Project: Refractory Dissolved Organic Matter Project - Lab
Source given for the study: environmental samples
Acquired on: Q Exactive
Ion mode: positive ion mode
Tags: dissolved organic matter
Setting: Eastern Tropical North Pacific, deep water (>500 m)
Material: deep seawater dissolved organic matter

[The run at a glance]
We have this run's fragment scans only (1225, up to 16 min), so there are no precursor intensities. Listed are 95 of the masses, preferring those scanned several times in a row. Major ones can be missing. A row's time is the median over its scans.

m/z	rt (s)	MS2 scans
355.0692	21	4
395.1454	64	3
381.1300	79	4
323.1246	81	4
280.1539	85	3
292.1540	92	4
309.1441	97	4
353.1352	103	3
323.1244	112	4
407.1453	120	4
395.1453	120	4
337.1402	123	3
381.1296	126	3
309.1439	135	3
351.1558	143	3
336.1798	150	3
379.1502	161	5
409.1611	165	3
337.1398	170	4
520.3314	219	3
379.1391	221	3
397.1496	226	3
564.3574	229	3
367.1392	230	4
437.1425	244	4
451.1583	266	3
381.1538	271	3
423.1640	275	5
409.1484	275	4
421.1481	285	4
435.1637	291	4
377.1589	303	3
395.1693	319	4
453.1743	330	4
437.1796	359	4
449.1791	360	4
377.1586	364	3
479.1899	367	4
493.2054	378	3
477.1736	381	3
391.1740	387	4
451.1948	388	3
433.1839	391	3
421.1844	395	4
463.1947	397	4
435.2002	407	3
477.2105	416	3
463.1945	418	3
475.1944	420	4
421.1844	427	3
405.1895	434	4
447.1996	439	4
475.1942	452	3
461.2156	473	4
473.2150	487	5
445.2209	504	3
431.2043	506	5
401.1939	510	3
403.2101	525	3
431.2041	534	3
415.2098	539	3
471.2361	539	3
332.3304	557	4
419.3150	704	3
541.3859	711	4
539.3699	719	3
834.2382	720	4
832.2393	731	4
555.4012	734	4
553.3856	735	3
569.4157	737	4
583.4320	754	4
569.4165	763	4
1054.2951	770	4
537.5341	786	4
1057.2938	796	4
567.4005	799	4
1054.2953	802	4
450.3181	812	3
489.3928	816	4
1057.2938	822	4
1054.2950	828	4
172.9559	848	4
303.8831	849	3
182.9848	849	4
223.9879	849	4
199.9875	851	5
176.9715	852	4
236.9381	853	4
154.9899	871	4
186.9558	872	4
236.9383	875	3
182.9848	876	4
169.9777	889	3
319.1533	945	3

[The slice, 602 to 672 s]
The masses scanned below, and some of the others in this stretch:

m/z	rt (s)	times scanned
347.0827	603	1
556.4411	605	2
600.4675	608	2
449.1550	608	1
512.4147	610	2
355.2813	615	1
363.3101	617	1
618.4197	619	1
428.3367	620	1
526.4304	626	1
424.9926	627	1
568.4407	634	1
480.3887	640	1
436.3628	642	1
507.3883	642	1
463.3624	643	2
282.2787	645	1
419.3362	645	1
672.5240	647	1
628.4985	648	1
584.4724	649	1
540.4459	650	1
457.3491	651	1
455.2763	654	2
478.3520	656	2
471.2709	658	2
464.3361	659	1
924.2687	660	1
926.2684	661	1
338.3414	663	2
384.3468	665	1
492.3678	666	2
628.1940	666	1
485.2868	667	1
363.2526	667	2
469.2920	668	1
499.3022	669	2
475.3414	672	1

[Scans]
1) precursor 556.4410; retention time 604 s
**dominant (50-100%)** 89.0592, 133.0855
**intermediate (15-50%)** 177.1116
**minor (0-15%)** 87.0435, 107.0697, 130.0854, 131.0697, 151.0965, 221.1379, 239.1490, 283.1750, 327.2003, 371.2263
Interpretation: Likely Octaethylene glycol monododecyl ether, CCCCCCCCCCCCOCCOCCOCCOCCOCCOCCOCCOCCO or a close isomer (C28H58O9, [M+NH4]+). Confidence 0.70. Class: Organooxygen compounds.
Assigned peaks:
  m/z 371.2263 C16H35O9+
  m/z 327.2003 C14H31O8+
  m/z 177.1116 C8H17O4+
  m/z 133.0855 C6H13O3+
  m/z 107.0697 C4H11O3+
  m/z 89.0592 C4H9O2+

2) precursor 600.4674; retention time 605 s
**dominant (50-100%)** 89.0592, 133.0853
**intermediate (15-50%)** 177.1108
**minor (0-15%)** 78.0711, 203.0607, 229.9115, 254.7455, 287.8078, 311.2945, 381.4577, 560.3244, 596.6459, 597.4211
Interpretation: Likely Polidocanol, CCCCCCCCCCCCOCCOCCOCCOCCOCCOCCOCCOCCOCCO or a close isomer (C30H62O10, [M+NH4]+). Confidence 0.85.
Assigned peaks:
  m/z 177.1108 C8H17O4+
  m/z 133.0853 C6H13O3+
  m/z 89.0592 C4H9O2+

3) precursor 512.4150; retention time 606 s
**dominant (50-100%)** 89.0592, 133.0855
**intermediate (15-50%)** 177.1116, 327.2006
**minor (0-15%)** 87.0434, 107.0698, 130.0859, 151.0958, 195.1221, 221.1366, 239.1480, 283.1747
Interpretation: C26H58NO8+; most likely C26H54O8 as [M+NH4]+. No structure assigned. Confidence 0.95.
Assigned peaks:
  m/z 327.2006 C14H31O8+
  m/z 283.1747 C12H27O7+
  m/z 239.1480 C10H23O6+
  m/z 177.1116 C8H17O4+
  m/z 133.0855 C6H13O3+
  m/z 107.0698 C4H11O3+
  m/z 89.0592 C4H9O2+

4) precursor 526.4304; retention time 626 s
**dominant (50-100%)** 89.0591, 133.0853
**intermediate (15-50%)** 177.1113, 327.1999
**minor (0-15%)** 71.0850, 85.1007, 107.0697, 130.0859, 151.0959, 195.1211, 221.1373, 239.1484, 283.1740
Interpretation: C27H60NO8+; most likely C27H56O8 as [M+NH4]+. No structure assigned. Confidence 0.99.
Assigned peaks:
  m/z 327.1999 C14H31O8+
  m/z 283.1740 C12H27O7+
  m/z 239.1484 C10H23O6+
  m/z 107.0697 C4H11O3+
Chance of each structure for C27H56O8 [M+NH4]+:
  CCCCCCCCCCCCCOCCOCCOCCOCCOCCOCCOCCO 0.19
  CCCCCCCCCCCC(C)OCCOCCOCCOCCOCCOCCOCCO (in silico) 0.10
  none of these 0.71

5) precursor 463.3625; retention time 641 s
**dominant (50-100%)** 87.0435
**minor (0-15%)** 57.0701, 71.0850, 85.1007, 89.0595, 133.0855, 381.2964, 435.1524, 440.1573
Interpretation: C25H51O7+; most likely C25H50O7 as [M+H]+. No structure assigned. Confidence 0.84.
Assigned peaks:
  m/z 87.0435 C4H7O2+
  m/z 71.0850 C5H11+
Chance of each structure for C25H50O7 [M+H]+:
  CCCCCCCCCCCCCOCCOCCOCCOCCOCCOC(C)=O 0.45
  none of these 0.55

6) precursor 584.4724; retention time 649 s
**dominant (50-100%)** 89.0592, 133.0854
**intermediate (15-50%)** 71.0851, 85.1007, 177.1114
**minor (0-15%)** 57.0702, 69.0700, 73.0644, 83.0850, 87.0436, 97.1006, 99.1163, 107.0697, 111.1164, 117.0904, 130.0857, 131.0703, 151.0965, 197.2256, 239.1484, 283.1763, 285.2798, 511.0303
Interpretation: Ion formula C30H66NO9+; adduct and structure open. Confidence 0.97.
Assigned peaks:
  m/z 177.1114 C8H17O4+
  m/z 133.0854 C6H13O3+
  m/z 117.0904 C6H13O2+
  m/z 107.0697 C4H11O3+
  m/z 97.1006 C7H13+
  m/z 89.0592 C4H9O2+
  m/z 87.0436 C4H7O2+
  m/z 85.1007 C6H13+
  m/z 73.0644 C4H9O+
  m/z 71.0851 C5H11+
  m/z 57.0702 C4H9+

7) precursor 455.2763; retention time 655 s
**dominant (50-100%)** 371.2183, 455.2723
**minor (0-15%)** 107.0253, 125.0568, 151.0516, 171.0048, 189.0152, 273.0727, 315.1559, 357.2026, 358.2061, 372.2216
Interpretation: C26H40NaO5+; most likely C26H40O5 as [M+Na]+. No structure assigned. Confidence 0.80. Class: Benzene and substituted derivatives.
Assigned peaks:
  m/z 455.2723 precursor
  m/z 371.2183 C21H32NaO4+
  m/z 357.2026 C20H30NaO4+
  m/z 273.0727 C13H14NaO5+
  m/z 189.0152 C8H6NaO4+

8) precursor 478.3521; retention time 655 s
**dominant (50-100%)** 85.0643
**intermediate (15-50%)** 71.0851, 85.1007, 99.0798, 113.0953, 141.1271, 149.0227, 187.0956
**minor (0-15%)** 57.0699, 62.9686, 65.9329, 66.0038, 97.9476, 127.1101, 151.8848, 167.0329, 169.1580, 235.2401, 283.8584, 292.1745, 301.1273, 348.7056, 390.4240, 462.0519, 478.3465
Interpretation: Ion formula probably C28H48NO5+. Confidence 0.69.
Assigned peaks:
  m/z 478.3465 precursor
  m/z 187.0956 C9H15O4+
  m/z 149.0227 C8H5O3+
  m/z 141.1271 C9H17O+
  m/z 113.0953 C7H13O+
  m/z 99.0798 C6H11O+
  m/z 85.1007 C6H13+
  m/z 85.0643 C5H9O+
  m/z 71.0851 C5H11+
  m/z 57.0699 C4H9+

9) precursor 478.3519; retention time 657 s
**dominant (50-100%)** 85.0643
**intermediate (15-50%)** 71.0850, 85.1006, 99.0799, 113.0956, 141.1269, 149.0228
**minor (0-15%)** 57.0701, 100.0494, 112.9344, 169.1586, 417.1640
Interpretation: Ion formula probably C28H48NO5+. Confidence 0.69.
Assigned peaks:
  m/z 169.1586 C11H21O+
  m/z 149.0228 C8H5O3+
  m/z 141.1269 C9H17O+
  m/z 113.0956 C7H13O+
  m/z 99.0799 C6H11O+
  m/z 85.1006 C6H13+
  m/z 85.0643 C5H9O+
  m/z 71.0850 C5H11+
  m/z 57.0701 C4H9+

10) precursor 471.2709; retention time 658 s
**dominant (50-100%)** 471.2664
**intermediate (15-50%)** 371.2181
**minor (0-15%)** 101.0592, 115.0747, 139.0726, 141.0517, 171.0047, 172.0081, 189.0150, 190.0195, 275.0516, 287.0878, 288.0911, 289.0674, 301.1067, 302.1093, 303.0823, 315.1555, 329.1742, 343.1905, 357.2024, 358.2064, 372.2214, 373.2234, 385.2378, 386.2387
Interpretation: Small ions: 115.0747 C6H11O2+, 101.0592 C5H9O2+.

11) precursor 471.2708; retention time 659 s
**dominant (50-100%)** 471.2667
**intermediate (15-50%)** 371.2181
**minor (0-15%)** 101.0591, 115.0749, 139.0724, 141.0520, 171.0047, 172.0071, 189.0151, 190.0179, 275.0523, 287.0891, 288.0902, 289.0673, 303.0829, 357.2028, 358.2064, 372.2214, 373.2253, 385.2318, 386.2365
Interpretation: Small ions: 115.0749 C6H11O2+, 101.0591 C5H9O2+.

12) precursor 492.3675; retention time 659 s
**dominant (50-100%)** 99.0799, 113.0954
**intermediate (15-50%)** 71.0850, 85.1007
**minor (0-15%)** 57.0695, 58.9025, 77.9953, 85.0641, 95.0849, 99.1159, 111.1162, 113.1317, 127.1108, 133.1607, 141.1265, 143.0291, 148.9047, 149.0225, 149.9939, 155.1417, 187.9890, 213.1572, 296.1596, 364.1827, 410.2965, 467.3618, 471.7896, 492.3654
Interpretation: Ion formula probably C29H50NO5+. Confidence 0.89.
Assigned peaks:
  m/z 492.3654 precursor
  m/z 149.0225 C8H5O3+
  m/z 141.1265 C9H17O+
  m/z 127.1108 C8H15O+
  m/z 113.0954 C7H13O+
  m/z 99.0799 C6H11O+
  m/z 95.0849 C7H11+
  m/z 85.1007 C6H13+
  m/z 85.0641 C5H9O+
  m/z 71.0850 C5H11+
  m/z 57.0695 C4H9+

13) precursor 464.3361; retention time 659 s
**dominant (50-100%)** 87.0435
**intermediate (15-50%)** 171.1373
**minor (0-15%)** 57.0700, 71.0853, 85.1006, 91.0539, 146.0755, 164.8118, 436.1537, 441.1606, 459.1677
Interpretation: Ion formula probably C27H46NO5+. Confidence 0.81.
Assigned peaks:
  m/z 171.1373 C10H19O2+
  m/z 87.0435 C4H7O2+
  m/z 85.1006 C6H13+
  m/z 71.0853 C5H11+
  m/z 57.0700 C4H9+

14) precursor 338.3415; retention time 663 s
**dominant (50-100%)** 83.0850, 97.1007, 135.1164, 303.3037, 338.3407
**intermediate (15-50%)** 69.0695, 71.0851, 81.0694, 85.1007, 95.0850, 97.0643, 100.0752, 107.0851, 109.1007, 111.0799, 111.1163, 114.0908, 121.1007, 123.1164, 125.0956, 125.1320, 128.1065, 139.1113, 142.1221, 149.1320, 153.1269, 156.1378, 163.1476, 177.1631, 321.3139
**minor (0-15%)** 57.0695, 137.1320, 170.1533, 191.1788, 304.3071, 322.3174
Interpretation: [M+H]+ of FA 22:1 amide, C22H43NO; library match, given at the level the spectrum supports. The chain is known only by its carbons and double bonds.
Assigned peaks:
  m/z 338.3407 precursor
  m/z 321.3139 C22H41O+
  m/z 303.3037 C22H39+
  m/z 177.1631 C13H21+
  m/z 170.1533 C10H20NO+
  m/z 163.1476 C12H19+
  m/z 156.1378 C9H18NO+
  m/z 153.1269 C10H17O+
  m/z 149.1320 C11H17+
  m/z 142.1221 C8H16NO+
  m/z 139.1113 C9H15O+
  m/z 137.1320 C10H17+
  m/z 135.1164 C10H15+
  m/z 128.1065 C7H14NO+
  m/z 125.1320 C9H17+
  m/z 125.0956 C8H13O+
  m/z 123.1164 C9H15+
  m/z 121.1007 C9H13+
  m/z 114.0908 C6H12NO+
  m/z 111.1163 C8H15+
  m/z 111.0799 C7H11O+
  m/z 109.1007 C8H13+
  m/z 107.0851 C8H11+
  m/z 100.0752 C5H10NO+
  m/z 97.1007 C7H13+
  m/z 97.0643 C6H9O+
  m/z 95.0850 C7H11+
  m/z 85.1007 C6H13+
  m/z 83.0850 C6H11+
  m/z 81.0694 C6H9+
  m/z 71.0851 C5H11+
  m/z 69.0695 C5H9+
  m/z 57.0695 C4H9+

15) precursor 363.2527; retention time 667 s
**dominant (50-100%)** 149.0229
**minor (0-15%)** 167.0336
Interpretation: C22H35O4+; most likely C22H34O4 as [M+H]+. No structure assigned. Confidence 0.73.
Assigned peaks:
  m/z 149.0229 C8H5O3+
Chance of each structure for C22H34O4 [M+H]+:
  Diheptyl phthalate, CCCCCCCOC(=O)c1ccccc1C(=O)OCCCCCCC 0.26
  Diisoheptyl phthalate, CC(C)CCCCOC(=O)c1ccccc1C(=O)OCCCCC(C)C 0.10
  none of these 0.64

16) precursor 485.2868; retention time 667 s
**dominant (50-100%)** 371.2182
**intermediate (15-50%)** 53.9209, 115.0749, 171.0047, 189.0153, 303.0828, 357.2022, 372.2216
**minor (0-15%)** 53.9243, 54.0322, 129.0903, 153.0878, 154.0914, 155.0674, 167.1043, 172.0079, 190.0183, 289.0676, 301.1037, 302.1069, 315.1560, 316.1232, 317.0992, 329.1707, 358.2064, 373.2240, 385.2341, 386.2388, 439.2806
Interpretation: Small ions: 129.0903 C7H13O2+, 115.0749 C6H11O2+.

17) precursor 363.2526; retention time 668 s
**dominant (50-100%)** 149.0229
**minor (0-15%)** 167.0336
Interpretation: C22H35O4+; most likely C22H34O4 as [M+H]+. No structure assigned. Confidence 0.95. Class: Benzene and substituted derivatives.
Assigned peaks:
  m/z 149.0229 C8H5O3+
Chance of each structure for C22H34O4 [M+H]+:
  Diisoheptyl phthalate, CC(C)CCCCOC(=O)c1ccccc1C(=O)OCCCCC(C)C 0.20
  Diheptyl phthalate, CCCCCCCOC(=O)c1ccccc1C(=O)OCCCCCCC 0.20
  bis(2,4-dimethylpentan-3-yl) benzene-1,2-dicarboxylate, CC(C)C(OC(=O)c1ccccc1C(=O)OC(C(C)C)C(C)C)C(C)C 0.05
  none of these 0.55

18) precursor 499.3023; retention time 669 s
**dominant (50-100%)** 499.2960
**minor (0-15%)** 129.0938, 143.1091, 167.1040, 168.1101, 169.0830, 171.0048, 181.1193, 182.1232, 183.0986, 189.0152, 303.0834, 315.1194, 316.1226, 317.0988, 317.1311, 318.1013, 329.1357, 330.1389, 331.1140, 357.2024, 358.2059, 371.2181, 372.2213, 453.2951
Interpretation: Mass differences fit CH2O2 to 453.2951. Formula candidates: C28H44NaO6+ 0.11.

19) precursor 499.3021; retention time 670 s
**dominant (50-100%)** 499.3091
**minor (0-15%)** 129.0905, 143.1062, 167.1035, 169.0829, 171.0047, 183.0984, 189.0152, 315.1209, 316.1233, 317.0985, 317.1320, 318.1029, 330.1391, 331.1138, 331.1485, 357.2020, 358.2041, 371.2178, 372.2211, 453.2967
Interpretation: Small ions: 143.1062 C8H15O2+, 129.0905 C7H13O2+. Formula candidates: C28H44NaO6+ 0.12.

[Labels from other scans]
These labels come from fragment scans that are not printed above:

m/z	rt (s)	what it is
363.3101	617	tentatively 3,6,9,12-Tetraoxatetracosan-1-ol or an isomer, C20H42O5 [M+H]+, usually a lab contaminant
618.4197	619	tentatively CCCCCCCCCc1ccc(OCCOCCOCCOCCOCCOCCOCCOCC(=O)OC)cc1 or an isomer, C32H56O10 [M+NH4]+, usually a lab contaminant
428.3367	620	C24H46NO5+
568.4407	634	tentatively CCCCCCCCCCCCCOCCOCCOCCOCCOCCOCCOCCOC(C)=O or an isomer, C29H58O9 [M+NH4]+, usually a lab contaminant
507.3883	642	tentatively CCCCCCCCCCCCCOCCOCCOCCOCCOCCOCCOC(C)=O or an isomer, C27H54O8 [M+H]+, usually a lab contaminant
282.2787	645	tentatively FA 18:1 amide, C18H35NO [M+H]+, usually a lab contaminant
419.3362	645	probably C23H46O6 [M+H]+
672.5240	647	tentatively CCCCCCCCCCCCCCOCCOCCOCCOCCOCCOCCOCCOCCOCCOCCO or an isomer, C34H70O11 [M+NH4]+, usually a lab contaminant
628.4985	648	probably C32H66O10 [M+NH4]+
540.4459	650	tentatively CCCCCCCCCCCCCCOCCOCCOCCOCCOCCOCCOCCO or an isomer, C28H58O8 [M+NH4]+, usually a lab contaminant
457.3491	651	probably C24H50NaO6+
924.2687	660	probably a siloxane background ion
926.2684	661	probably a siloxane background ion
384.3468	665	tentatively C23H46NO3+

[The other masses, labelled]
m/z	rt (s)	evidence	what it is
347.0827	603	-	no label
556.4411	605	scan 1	likely Octaethylene glycol monododecyl ether or an isomer, C28H58O9 [M+NH4]+, usually a lab contaminant
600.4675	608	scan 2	likely Polidocanol or an isomer, C30H62O10 [M+NH4]+, usually a lab contaminant
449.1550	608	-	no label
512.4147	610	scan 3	probably C26H54O8 [M+NH4]+
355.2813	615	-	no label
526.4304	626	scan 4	probably C27H56O8 [M+NH4]+
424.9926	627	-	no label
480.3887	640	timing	probably [M+NH4]+ of the molecule that gives 463.3624 (C25H50O7)
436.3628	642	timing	probably [M+NH4]+ of the molecule that gives 419.3362 (C23H46O6)
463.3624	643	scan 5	probably C25H50O7 [M+H]+
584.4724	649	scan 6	C30H66NO9+
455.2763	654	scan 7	probably C26H40O5 [M+Na]+
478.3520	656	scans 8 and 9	tentatively C28H48NO5+
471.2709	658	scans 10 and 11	no label
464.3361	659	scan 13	tentatively C27H46NO5+
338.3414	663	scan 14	putatively FA 22:1 amide, C22H43NO [M+H]+, usually a lab contaminant
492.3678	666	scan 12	tentatively C29H50NO5+
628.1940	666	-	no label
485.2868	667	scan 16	no label
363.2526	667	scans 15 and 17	probably C22H34O4 [M+H]+
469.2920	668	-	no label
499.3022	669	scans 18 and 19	no label
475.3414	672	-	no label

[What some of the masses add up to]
- At 643 s, 2 masses probably come from one molecule, C25H50O7: 463.3624 [M+H]+ and 480.3887 [M+NH4]+.
- At 645 s, 2 masses probably come from one molecule, C23H46O6: 419.3362 [M+H]+ and 436.3628 [M+NH4]+.